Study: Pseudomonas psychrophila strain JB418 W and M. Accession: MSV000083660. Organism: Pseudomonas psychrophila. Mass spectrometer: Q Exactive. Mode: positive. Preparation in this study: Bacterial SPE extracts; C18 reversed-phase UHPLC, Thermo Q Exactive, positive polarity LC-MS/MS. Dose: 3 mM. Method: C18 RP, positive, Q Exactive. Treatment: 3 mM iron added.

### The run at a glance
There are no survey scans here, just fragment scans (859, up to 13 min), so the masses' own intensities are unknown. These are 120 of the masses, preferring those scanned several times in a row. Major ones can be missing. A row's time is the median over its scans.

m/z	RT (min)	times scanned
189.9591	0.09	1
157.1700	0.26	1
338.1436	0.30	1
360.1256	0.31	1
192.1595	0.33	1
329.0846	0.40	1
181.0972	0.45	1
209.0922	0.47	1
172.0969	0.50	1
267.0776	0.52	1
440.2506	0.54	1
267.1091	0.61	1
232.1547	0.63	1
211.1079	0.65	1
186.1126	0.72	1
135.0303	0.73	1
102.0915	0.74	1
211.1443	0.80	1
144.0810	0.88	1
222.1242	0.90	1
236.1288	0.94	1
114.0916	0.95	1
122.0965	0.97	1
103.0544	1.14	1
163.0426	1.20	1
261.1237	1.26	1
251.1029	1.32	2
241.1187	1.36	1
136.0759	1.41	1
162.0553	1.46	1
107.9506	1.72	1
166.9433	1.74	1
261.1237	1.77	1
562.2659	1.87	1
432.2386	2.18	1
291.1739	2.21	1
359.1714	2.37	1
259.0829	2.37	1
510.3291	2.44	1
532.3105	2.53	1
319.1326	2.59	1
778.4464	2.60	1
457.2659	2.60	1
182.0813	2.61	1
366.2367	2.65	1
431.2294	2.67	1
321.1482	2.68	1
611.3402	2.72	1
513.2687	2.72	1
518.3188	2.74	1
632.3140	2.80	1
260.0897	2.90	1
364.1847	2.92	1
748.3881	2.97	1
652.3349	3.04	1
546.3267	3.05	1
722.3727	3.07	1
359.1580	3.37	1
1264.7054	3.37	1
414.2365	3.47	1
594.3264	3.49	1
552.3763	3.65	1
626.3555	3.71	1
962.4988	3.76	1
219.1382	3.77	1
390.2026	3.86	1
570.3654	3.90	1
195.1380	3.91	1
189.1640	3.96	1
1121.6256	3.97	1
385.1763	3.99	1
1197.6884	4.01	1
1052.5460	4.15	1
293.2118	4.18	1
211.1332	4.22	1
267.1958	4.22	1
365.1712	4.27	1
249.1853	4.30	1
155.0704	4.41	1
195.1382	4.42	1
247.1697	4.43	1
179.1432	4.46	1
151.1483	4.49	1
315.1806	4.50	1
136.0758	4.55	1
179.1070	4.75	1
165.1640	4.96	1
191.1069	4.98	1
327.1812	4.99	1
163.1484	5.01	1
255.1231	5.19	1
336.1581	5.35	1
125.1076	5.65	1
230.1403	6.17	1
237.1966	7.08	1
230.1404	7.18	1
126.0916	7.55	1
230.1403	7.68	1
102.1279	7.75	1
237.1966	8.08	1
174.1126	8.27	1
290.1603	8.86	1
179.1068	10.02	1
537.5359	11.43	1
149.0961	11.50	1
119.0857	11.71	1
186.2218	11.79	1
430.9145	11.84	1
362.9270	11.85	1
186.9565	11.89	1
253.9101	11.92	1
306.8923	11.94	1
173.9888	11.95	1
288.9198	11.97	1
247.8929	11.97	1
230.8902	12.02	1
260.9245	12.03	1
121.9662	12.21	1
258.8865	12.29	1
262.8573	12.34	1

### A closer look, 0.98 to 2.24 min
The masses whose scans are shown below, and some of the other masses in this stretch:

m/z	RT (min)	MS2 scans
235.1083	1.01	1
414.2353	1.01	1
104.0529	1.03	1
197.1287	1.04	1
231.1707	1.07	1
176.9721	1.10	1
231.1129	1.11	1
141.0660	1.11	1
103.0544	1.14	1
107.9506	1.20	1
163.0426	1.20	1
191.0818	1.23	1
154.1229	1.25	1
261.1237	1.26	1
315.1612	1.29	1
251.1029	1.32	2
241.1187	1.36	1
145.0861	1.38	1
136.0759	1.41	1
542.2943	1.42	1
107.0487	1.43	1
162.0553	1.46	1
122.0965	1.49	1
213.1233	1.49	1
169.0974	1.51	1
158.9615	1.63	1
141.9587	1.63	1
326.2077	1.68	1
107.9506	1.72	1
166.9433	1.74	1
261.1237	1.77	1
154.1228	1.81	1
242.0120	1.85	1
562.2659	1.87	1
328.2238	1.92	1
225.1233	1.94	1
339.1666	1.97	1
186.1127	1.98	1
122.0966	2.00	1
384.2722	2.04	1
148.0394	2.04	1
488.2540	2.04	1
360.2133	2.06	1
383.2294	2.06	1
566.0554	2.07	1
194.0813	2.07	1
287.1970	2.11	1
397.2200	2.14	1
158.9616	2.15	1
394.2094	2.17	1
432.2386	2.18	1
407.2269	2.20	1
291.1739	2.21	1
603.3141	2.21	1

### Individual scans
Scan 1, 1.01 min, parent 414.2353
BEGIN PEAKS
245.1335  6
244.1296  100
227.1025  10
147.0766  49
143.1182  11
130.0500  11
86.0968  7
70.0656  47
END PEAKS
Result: Likely formula C18H31N5O6 ([M+H]+, ion C18H32N5O6+).
Candidates for C18H31N5O6 [M+H]+, with the chance of each: CC(C)CC(NC(=O)CN)C(=O)N1CCCC1C(=O)NC(CCC(N)=O)C(=O)O (in silico): 0.06 | CCC(C)C(NC(=O)CN)C(=O)N1CCCC1C(=O)NC(CCC(N)=O)C(=O)O (in silico): 0.05 | something else: 0.89
Assigned peaks: m/z 244.1296 C10H18N3O4+ (loss of C8H14N2O2) | m/z 227.1025 C10H15N2O4+ (loss of C8H17N3O2) | m/z 147.0766 C5H11N2O3+ | m/z 143.1182 C7H15N2O+ | m/z 130.0500 C5H8NO3+ | m/z 86.0968 C5H12N+ | m/z 70.0656 C4H8N+

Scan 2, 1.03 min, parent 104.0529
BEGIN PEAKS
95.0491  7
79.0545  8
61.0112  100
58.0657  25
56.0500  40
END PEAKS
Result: Likely formula C4H9NS ([M+H]+, ion C4H10NS+).
Candidates for C4H9NS [M+H]+, with the chance of each: CSCCC=N (in silico): 0.17 | 1-(methylsulfanylmethyl)aziridine, CSCN1CC1: 0.10 | N-(methylsulfanylmethyl)ethenamine, C=CNCSC: 0.05 | something else: 0.68
Assigned peaks: m/z 61.0112 C2H5S+ (loss of C2H5N) | m/z 58.0657 C3H8N+ (loss of CH2S) | m/z 56.0500 C3H6N+ (loss of CH4S)

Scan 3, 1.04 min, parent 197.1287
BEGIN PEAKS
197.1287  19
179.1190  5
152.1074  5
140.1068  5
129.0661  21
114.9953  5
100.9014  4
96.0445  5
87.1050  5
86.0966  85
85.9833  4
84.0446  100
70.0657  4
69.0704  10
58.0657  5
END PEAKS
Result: Ion formula C10H17N2O2+; adduct and structure open.
Assigned peaks: m/z 197.1287 C10H17N2O2+ precursor | m/z 179.1190 C10H15N2O+ (loss of H2O) | m/z 152.1074 C9H14NO+ (loss of CH3NO) | m/z 140.1068 C8H14NO+ (loss of C2H3NO) | m/z 129.0661 C5H9N2O2+ (loss of C5H8) | m/z 96.0445 C5H6NO+ (loss of C5H11NO) | m/z 86.0966 C5H12N+ (loss of C5H5NO2) | m/z 84.0446 C4H6NO+ (loss of C6H11NO) | m/z 70.0657 C4H8N+ (loss of C6H9NO2) | m/z 69.0704 C5H9+ (loss of C5H8N2O2) | m/z 58.0657 C3H8N+ (loss of C7H9NO2)

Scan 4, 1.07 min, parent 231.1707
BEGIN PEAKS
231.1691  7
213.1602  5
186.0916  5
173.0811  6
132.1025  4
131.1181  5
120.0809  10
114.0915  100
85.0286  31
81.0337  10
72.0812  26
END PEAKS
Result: Likely formula C11H22N2O3 ([M+H]+, ion C11H23N2O3+).
Candidates for C11H22N2O3 [M+H]+, with the chance of each: 2-(6-aminohexanoylamino)-3-methylbutanoic acid, CC(C)C(NC(=O)CCCCCN)C(=O)O: 0.12 | CCC(O)CC(=O)NCCCCNC(C)=O (in silico): 0.07 | 2-(6-aminohexanoylamino)pentanoic acid, CCCC(NC(=O)CCCCCN)C(=O)O: 0.06 | something else: 0.75
Assigned peaks: m/z 231.1691 C11H23N2O3+ precursor | m/z 213.1602 C11H21N2O2+ (loss of H2O) | m/z 132.1025 C6H14NO2+ (loss of C5H9NO) | m/z 131.1181 C6H15N2O+ (loss of C5H8O2) | m/z 120.0809 C8H10N+ | m/z 114.0915 C6H12NO+ (loss of C5H11NO2) | m/z 85.0286 C4H5O2+ (loss of C7H18N2O) | m/z 81.0337 C5H5O+ | m/z 72.0812 C4H10N+ (loss of C7H13NO3)

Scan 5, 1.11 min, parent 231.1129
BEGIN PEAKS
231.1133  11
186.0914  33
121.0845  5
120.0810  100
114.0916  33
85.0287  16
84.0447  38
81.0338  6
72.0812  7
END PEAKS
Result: Ion formula C13H15N2O2+; adduct and structure open.
Assigned peaks: m/z 231.1133 C13H15N2O2+ precursor | m/z 186.0914 C12H12NO+ (loss of CH3NO) | m/z 120.0810 C8H10N+ (loss of C5H5NO2) | m/z 85.0287 C4H5O2+ (loss of C9H10N2) | m/z 84.0447 C4H6NO+ (loss of C9H9NO) | m/z 81.0338 C5H5O+ (loss of C8H10N2O) | m/z 72.0812 C4H10N+ (loss of C9H5NO2)

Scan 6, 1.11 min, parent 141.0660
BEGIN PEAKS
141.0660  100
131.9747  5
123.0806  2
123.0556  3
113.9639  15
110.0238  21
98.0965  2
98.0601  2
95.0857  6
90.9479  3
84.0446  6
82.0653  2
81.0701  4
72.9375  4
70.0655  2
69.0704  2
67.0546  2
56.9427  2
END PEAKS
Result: Likely formula C6H8N2O2 ([M+H]+, ion C6H9N2O2+).

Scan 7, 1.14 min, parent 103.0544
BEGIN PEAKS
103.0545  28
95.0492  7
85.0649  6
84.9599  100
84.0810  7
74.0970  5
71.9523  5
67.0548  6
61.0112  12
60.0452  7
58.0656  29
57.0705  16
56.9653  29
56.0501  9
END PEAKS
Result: Tentative composition C8H7+. Another ion of the same compound would help confirm this. Some main peaks are unassigned, so the spectrum may be mixed.

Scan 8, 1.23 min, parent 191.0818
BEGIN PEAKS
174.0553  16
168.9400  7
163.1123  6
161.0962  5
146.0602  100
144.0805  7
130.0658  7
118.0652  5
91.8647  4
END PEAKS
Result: Ion formula C10H11N2O2+; adduct and structure open.
Candidates for C10H10N2O2 [M+H]+, with the chance of each: 2-(2-hydroxy-3H-indol-3-yl)acetamide, NC(=O)CC1C(O)=Nc2ccccc21: 0.18 | 2-hydroxy-3,4-dihydroquinoline-4-carboxamide, NC(=O)C1CC(O)=Nc2ccccc21: 0.05 | something else: 0.77
Assigned peaks: m/z 174.0553 C10H8NO2+ (loss of NH3) | m/z 146.0602 C9H8NO+ (loss of CH3NO) | m/z 130.0658 C9H8N+ (loss of CH3NO2) | m/z 118.0652 C8H8N+ (loss of C2H3NO2)

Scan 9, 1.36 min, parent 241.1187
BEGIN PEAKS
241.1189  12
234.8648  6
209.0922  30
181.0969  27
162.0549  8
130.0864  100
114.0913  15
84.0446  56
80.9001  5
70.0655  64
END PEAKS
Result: Ion formula C11H17N2O4+; adduct and structure open. Class: Carboxylic acids and derivatives.
Candidates for C11H16N2O4 [M+H]+, with the chance of each: COC(=O)C1CCCN1C(=O)C1CCC(=O)N1 (in silico): 0.13 | something else: 0.87
Assigned peaks: m/z 241.1189 C11H17N2O4+ precursor | m/z 209.0922 C10H13N2O3+ (loss of CH4O) | m/z 181.0969 C9H13N2O2+ (loss of C2H4O2) | m/z 162.0549 C9H8NO2+ | m/z 130.0864 C6H12NO2+ (loss of C5H5NO2) | m/z 114.0913 C6H12NO+ (loss of C5H5NO3) | m/z 84.0446 C4H6NO+ (loss of C7H11NO3) | m/z 70.0655 C4H8N+ (loss of C7H9NO4)

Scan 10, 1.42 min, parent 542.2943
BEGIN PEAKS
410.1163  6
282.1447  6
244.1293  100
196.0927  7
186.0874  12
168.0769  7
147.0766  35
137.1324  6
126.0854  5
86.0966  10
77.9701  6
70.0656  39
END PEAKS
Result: Likely formula C23H39N7O8 ([M+H]+, ion C23H40N7O8+).
Candidates for C23H39N7O8 [M+H]+, with the chance of each: CC(C)CC(NC(=O)CNC(=O)C(N)CCC(N)=O)C(=O)N1CCCC1C(=O)NC(CCC(N)=O)C(=O)O (in silico): 0.10 | CCC(C)C(NC(=O)CNC(=O)C(N)CCC(N)=O)C(=O)N1CCCC1C(=O)NC(CCC(N)=O)C(=O)O (in silico): 0.03 | something else: 0.87
Assigned peaks: m/z 282.1447 C13H20N3O4+ | m/z 244.1293 C10H18N3O4+ | m/z 196.0927 C5H14N3O5+ | m/z 186.0874 C7H12N3O3+ | m/z 168.0769 C7H10N3O2+ | m/z 147.0766 C5H11N2O3+ | m/z 137.1324 C10H17+ | m/z 86.0966 C5H12N+ | m/z 70.0656 C4H8N+

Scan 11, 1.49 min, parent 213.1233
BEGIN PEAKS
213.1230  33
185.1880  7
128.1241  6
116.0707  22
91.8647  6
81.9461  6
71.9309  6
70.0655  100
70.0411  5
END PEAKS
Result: Likely formula C10H16N2O3 ([M+H]+, ion C10H17N2O3+). Class: Carboxylic acids and derivatives.
Candidates for C10H16N2O3 [M+H]+, with the chance of each: Pro-Pro, O=C(O)C1CCCN1C(=O)C1CCCN1: 0.27 | something else: 0.73
Assigned peaks: m/z 213.1230 C10H17N2O3+ precursor | m/z 116.0707 C5H10NO2+ (loss of C5H7NO) | m/z 70.0655 C4H8N+ (loss of C6H9NO3)

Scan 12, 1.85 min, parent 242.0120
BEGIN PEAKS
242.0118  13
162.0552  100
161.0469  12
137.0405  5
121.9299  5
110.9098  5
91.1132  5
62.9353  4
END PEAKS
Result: Tentative composition C9H8NO5S+.
Assigned peaks: m/z 242.0118 C9H8NO5S+ precursor | m/z 162.0552 C9H8NO2+ (loss of SO3) | m/z 161.0469 C9H7NO2+•

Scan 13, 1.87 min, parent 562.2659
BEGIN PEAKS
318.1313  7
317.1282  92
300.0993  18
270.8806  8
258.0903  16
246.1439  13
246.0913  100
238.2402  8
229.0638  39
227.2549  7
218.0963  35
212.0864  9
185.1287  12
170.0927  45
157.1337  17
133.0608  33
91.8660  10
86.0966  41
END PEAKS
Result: Likely formula C22H39N7O8S ([M+H]+, ion C22H40N7O8S+).
Candidates for C22H39N7O8S [M+H]+, with the chance of each: CSCCC(NC(=O)C(N)CC(N)=O)C(=O)NC(C)C(=O)NC(CC(C)C)C(=O)NC(CC(N)=O)C(=O)O (in silico): 0.13 | something else: 0.87
Assigned peaks: m/z 317.1282 C12H21N4O4S+ | m/z 300.0993 C16H10N7+ | m/z 185.1287 C9H17N2O2+ | m/z 170.0927 C7H12N3O2+ | m/z 157.1337 C8H17N2O+ | m/z 133.0608 C4H9N2O3+ | m/z 86.0966 C5H12N+

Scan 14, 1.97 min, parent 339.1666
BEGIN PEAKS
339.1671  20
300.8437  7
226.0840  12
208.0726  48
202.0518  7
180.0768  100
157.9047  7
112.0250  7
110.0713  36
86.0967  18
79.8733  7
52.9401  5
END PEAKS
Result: Likely formula C15H22N4O5 ([M+H]+, ion C15H23N4O5+).
Assigned peaks: m/z 339.1671 C15H23N4O5+ precursor | m/z 226.0840 C11H14O5+• | m/z 208.0726 C9H10N3O3+ (loss of C6H13NO2) | m/z 180.0768 C8H10N3O2+ (loss of C7H13NO3) | m/z 112.0250 CH6NO5+ | m/z 110.0713 C5H8N3+ | m/z 86.0967 C5H12N+

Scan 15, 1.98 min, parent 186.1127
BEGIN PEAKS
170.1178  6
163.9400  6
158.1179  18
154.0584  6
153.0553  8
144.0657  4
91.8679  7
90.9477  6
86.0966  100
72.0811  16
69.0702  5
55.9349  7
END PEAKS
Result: Ion formula C9H16NO3+; adduct and structure open.
Assigned peaks: m/z 158.1179 C8H16NO2+ (loss of CO) | m/z 144.0657 C6H10NO3+ (loss of C3H6) | m/z 86.0966 C5H12N+ (loss of C4H4O3) | m/z 72.0811 C4H10N+ (loss of C5H6O3) | m/z 69.0702 C5H9+ (loss of C4H7NO3)

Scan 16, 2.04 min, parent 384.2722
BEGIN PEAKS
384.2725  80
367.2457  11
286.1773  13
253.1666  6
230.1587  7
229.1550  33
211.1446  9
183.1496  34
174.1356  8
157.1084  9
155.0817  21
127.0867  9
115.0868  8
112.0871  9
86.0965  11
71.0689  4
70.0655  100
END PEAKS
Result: Likely formula C17H33N7O3 ([M+H]+, ion C17H34N7O3+).
Candidates for C17H33N7O3 [M+H]+, with the chance of each: CCC(C)C(NC(=O)C1CCCN1)C(=O)NC(CCCNC(=N)N)C(N)=O (in silico): 0.10 | CC(C)CC(NC(=O)C1CCCN1)C(=O)NC(CCCNC(=N)N)C(N)=O (in silico): 0.03 | something else: 0.87
Assigned peaks: m/z 384.2725 C17H34N7O3+ precursor | m/z 367.2457 C17H31N6O3+ (loss of NH3) | m/z 286.1773 C14H20N7+ | m/z 253.1666 C12H21N4O2+ (loss of C5H13N3O) | m/z 229.1550 C11H21N2O3+ (loss of C6H13N5) | m/z 211.1446 C11H19N2O2+ (loss of C6H15N5O) | m/z 183.1496 C10H19N2O+ | m/z 174.1356 C6H16N5O+ | m/z 157.1084 C6H13N4O+ | m/z 155.0817 C7H11N2O2+ | m/z 127.0867 C6H11N2O+ | m/z 115.0868 C5H11N2O+ | m/z 112.0871 C5H10N3+ | m/z 86.0965 C5H12N+ | m/z 70.0655 C4H8N+

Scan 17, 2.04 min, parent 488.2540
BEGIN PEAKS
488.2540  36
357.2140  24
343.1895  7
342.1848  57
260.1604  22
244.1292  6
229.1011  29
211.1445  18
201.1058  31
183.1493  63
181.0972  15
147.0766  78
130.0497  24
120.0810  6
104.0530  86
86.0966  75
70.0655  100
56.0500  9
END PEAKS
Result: Likely formula C21H37N5O6S ([M+H]+, ion C21H38N5O6S+).
Candidates for C21H37N5O6S [M+H]+, with the chance of each: CCC(C)C(NC(=O)C1CCCN1C(=O)C(N)CCSC)C(=O)NC(CCC(N)=O)C(=O)O (in silico): 0.09 | CSCCC(N)C(=O)N1CCCC1C(=O)NC(CC(C)C)C(=O)NC(CCC(N)=O)C(=O)O (in silico): 0.03 | something else: 0.88
Assigned peaks: m/z 488.2540 C21H38N5O6S+ precursor | m/z 357.2140 C16H29N4O5+ (loss of C5H9NOS) | m/z 342.1848 C16H28N3O3S+ (loss of C5H10N2O3) | m/z 260.1604 C11H22N3O4+ | m/z 244.1292 C10H18N3O4+ | m/z 211.1445 C11H19N2O2+ | m/z 201.1058 C9H17N2OS+ | m/z 183.1493 C10H19N2O+ | m/z 181.0972 C9H13N2O2+ | m/z 147.0766 C5H11N2O3+ | m/z 130.0497 C5H8NO3+ | m/z 120.0810 C8H10N+ | m/z 104.0530 C4H10NS+ | m/z 86.0966 C5H12N+ | m/z 70.0655 C4H8N+ | m/z 56.0500 C3H6N+

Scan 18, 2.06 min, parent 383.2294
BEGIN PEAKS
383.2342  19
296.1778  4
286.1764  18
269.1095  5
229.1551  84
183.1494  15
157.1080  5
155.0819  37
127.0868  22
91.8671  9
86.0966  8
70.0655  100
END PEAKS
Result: Likely formula C18H30N4O5 ([M+H]+, ion C18H31N4O5+).
Candidates for C18H30N4O5 [M+H]+, with the chance of each: CC(C)CC(NC(=O)C1CCCN1C(=O)C1CCCN1C(=O)CN)C(=O)O (in silico): 0.10 | CCC(C)C(NC(=O)C1CCCN1C(=O)C1CCCN1C(=O)CN)C(=O)O (in silico): 0.06 | something else: 0.84
Assigned peaks: m/z 286.1764 C13H24N3O4+ (loss of C5H7NO) | m/z 229.1551 C11H21N2O3+ (loss of C7H10N2O2) | m/z 183.1494 C10H19N2O+ | m/z 157.1080 C6H13N4O+ | m/z 155.0819 C7H11N2O2+ | m/z 127.0868 C6H11N2O+ | m/z 86.0966 C5H12N+ | m/z 70.0655 C4H8N+

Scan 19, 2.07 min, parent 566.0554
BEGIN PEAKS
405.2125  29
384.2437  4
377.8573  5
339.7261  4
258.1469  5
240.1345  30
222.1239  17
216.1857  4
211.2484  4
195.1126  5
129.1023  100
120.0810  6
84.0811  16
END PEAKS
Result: By mass alone: 129.1023 C6H13N2O+, 120.0810 C8H10N+, 84.0811 C5H10N+. Often a marker: 84.0811 (lysine or pipecolate immonium); isomers are possible.

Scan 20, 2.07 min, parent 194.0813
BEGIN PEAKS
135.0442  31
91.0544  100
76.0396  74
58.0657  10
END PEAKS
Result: [M+H]+ of C10H11NO3: Phenylacetylglycine, O=C(O)CNC(=O)Cc1ccccc1.
Candidates for C10H11NO3 [M+H]+, with the chance of each: Phenylacetylglycine, O=C(O)CNC(=O)Cc1ccccc1: 0.93 | something else: 0.07
Assigned peaks: m/z 135.0442 C8H7O2+ (loss of C2H5NO) | m/z 91.0544 C7H7+ benzyl/tropylium | m/z 76.0396 C2H6NO2+ (loss of C8H6O) | m/z 58.0657 C3H8N+ (loss of C7H4O3)

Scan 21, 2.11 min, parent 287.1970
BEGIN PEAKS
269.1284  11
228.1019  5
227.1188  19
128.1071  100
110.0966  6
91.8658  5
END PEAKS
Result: Candidate ion formulas, none certain: C14H27N2O4+, score 0.47. By mass alone: 128.1071 C7H14NO+, 110.0966 C7H12N+.

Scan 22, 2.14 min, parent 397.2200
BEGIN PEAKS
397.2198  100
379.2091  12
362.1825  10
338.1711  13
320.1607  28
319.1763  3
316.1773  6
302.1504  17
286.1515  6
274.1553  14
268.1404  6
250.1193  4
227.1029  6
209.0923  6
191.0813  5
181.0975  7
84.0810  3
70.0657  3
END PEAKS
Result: Tentative composition C17H29N6O5+.
Assigned peaks: m/z 397.2198 C17H29N6O5+ precursor | m/z 379.2091 C17H27N6O4+ (loss of H2O) | m/z 362.1825 C17H24N5O4+ (loss of H2O + NH3) | m/z 338.1711 C16H24N3O5+ (loss of CH5N3) | m/z 320.1607 C16H22N3O4+ (loss of CH7N3O) | m/z 319.1763 C16H23N4O3+ (loss of CH6N2O2) | m/z 316.1773 C16H22N5O2+ | m/z 302.1504 C16H20N3O3+ | m/z 286.1515 C11H20N5O4+ (loss of C6H9NO) | m/z 274.1553 C15H20N3O2+ (loss of C2H9N3O3) | m/z 268.1404 C11H18N5O3+ (loss of C6H11NO2) | m/z 250.1193 C12H16N3O3+ (loss of C5H13N3O2) | m/z 227.1029 C10H15N2O4+ (loss of C7H14N4O) | m/z 209.0923 C10H13N2O3+ (loss of C7H16N4O2) | m/z 191.0813 C10H11N2O2+ | m/z 181.0975 C9H13N2O2+ | m/z 84.0810 C5H10N+ | m/z 70.0657 C4H8N+

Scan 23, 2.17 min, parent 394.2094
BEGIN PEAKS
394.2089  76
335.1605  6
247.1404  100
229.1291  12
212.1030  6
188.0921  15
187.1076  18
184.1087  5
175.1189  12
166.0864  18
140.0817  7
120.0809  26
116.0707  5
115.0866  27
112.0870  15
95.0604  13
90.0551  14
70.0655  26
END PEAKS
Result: Likely formula C18H27N5O5 ([M+H]+, ion C18H28N5O5+).
Candidates for C18H27N5O5 [M+H]+, with the chance of each: CC(O)C(=O)NC(CCCNC(=N)N)C(=O)NC(Cc1ccccc1)C(=O)O (in silico): 0.12 | something else: 0.88
Assigned peaks: m/z 394.2089 C18H28N5O5+ precursor | m/z 335.1605 C17H23N2O5+ (loss of CH5N3) | m/z 247.1404 C9H19N4O4+ (loss of C9H9NO) | m/z 229.1291 C9H17N4O3+ (loss of C9H11NO2) | m/z 212.1030 C9H14N3O3+ (loss of C9H14N2O2) | m/z 188.0921 C8H14NO4+ | m/z 187.1076 C8H15N2O3+ | m/z 184.1087 C8H14N3O2+ | m/z 175.1189 C6H15N4O2+ | m/z 166.0864 C9H12NO2+ | m/z 140.0817 C6H10N3O+ | m/z 120.0809 C8H10N+ | m/z 116.0707 C5H10NO2+ | m/z 115.0866 C5H11N2O+ | m/z 112.0870 C5H10N3+ | m/z 95.0604 C5H7N2+ | m/z 90.0551 C3H8NO2+ | m/z 70.0655 C4H8N+

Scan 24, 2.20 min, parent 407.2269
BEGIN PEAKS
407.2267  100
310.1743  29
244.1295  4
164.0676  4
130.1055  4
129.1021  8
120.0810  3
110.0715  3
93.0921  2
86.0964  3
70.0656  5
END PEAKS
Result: Likely formula C18H32N4O5 ([M+Na]+, ion C18H32N4NaO5+). Another ion of the same compound would help confirm this.
Assigned peaks: m/z 407.2267 C18H32N4NaO5+ precursor | m/z 310.1743 C13H25N3NaO4+ (loss of C5H7NO) | m/z 244.1295 C10H18N3O4+ (loss of C8H14NNaO) | m/z 129.1021 C6H13N2O+ | m/z 120.0810 C8H10N+ | m/z 110.0715 C5H8N3+ | m/z 86.0964 C5H12N+ | m/z 70.0656 C4H8N+

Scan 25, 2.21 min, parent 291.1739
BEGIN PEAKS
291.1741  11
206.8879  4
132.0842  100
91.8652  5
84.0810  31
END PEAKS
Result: Likely formula C13H26N2O3S ([M+H]+, ion C13H27N2O3S+). This scan alone may not settle the call.
Assigned peaks: m/z 291.1741 C13H27N2O3S+ precursor | m/z 132.0842 C6H14NS+ (loss of C7H13NO3) | m/z 84.0810 C5H10N+

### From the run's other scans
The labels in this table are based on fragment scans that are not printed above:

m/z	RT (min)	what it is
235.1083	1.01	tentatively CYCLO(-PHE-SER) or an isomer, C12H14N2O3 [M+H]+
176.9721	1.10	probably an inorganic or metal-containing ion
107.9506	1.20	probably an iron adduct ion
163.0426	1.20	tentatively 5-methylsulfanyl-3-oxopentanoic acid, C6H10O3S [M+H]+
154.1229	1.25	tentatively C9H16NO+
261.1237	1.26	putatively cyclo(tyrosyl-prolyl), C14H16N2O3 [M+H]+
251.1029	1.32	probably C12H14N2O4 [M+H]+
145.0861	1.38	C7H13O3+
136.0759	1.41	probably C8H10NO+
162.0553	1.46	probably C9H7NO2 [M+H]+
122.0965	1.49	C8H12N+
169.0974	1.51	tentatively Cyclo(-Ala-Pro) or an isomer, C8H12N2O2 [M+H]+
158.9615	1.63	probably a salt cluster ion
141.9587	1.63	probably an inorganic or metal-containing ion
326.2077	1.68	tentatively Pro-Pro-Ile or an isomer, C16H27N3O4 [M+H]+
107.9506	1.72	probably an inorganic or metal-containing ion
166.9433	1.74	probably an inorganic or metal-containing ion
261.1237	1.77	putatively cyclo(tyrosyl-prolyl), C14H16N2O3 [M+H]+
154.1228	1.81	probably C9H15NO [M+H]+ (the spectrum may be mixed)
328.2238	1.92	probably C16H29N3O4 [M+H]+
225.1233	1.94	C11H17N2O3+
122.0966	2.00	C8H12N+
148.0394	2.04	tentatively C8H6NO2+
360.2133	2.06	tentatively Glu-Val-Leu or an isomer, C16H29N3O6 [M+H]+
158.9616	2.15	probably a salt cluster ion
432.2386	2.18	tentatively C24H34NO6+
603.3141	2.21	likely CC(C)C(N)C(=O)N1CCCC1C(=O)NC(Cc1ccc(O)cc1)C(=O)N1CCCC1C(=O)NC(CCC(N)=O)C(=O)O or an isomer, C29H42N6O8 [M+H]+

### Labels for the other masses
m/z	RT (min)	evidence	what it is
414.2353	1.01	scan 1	probably C18H31N5O6 [M+H]+
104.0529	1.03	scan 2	probably C4H9NS [M+H]+
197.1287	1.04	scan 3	C10H17N2O2+
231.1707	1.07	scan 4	probably C11H22N2O3 [M+H]+
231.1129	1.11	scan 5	C13H15N2O2+
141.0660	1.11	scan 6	probably C6H8N2O2 [M+H]+
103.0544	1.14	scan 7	tentatively C8H7+ (the spectrum may be mixed)
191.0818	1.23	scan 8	C10H11N2O2+
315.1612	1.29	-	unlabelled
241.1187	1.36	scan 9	C11H17N2O4+
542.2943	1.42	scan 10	probably C23H39N7O8 [M+H]+
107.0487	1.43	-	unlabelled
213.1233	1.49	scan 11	probably C10H16N2O3 [M+H]+
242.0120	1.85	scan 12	tentatively C9H8NO5S+
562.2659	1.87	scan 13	probably C22H39N7O8S [M+H]+
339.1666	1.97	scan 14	probably C15H22N4O5 [M+H]+
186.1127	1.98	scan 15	C9H16NO3+
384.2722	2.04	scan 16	probably C17H33N7O3 [M+H]+
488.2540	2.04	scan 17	probably C21H37N5O6S [M+H]+
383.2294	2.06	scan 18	probably C18H30N4O5 [M+H]+
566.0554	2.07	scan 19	unlabelled
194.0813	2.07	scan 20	Phenylacetylglycine, C10H11NO3 [M+H]+
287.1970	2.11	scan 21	unlabelled
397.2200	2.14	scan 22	tentatively C17H29N6O5+
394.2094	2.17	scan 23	probably C18H27N5O5 [M+H]+
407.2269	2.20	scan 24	probably C18H32N4O5 [M+Na]+
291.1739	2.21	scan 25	probably C13H26N2O3S [M+H]+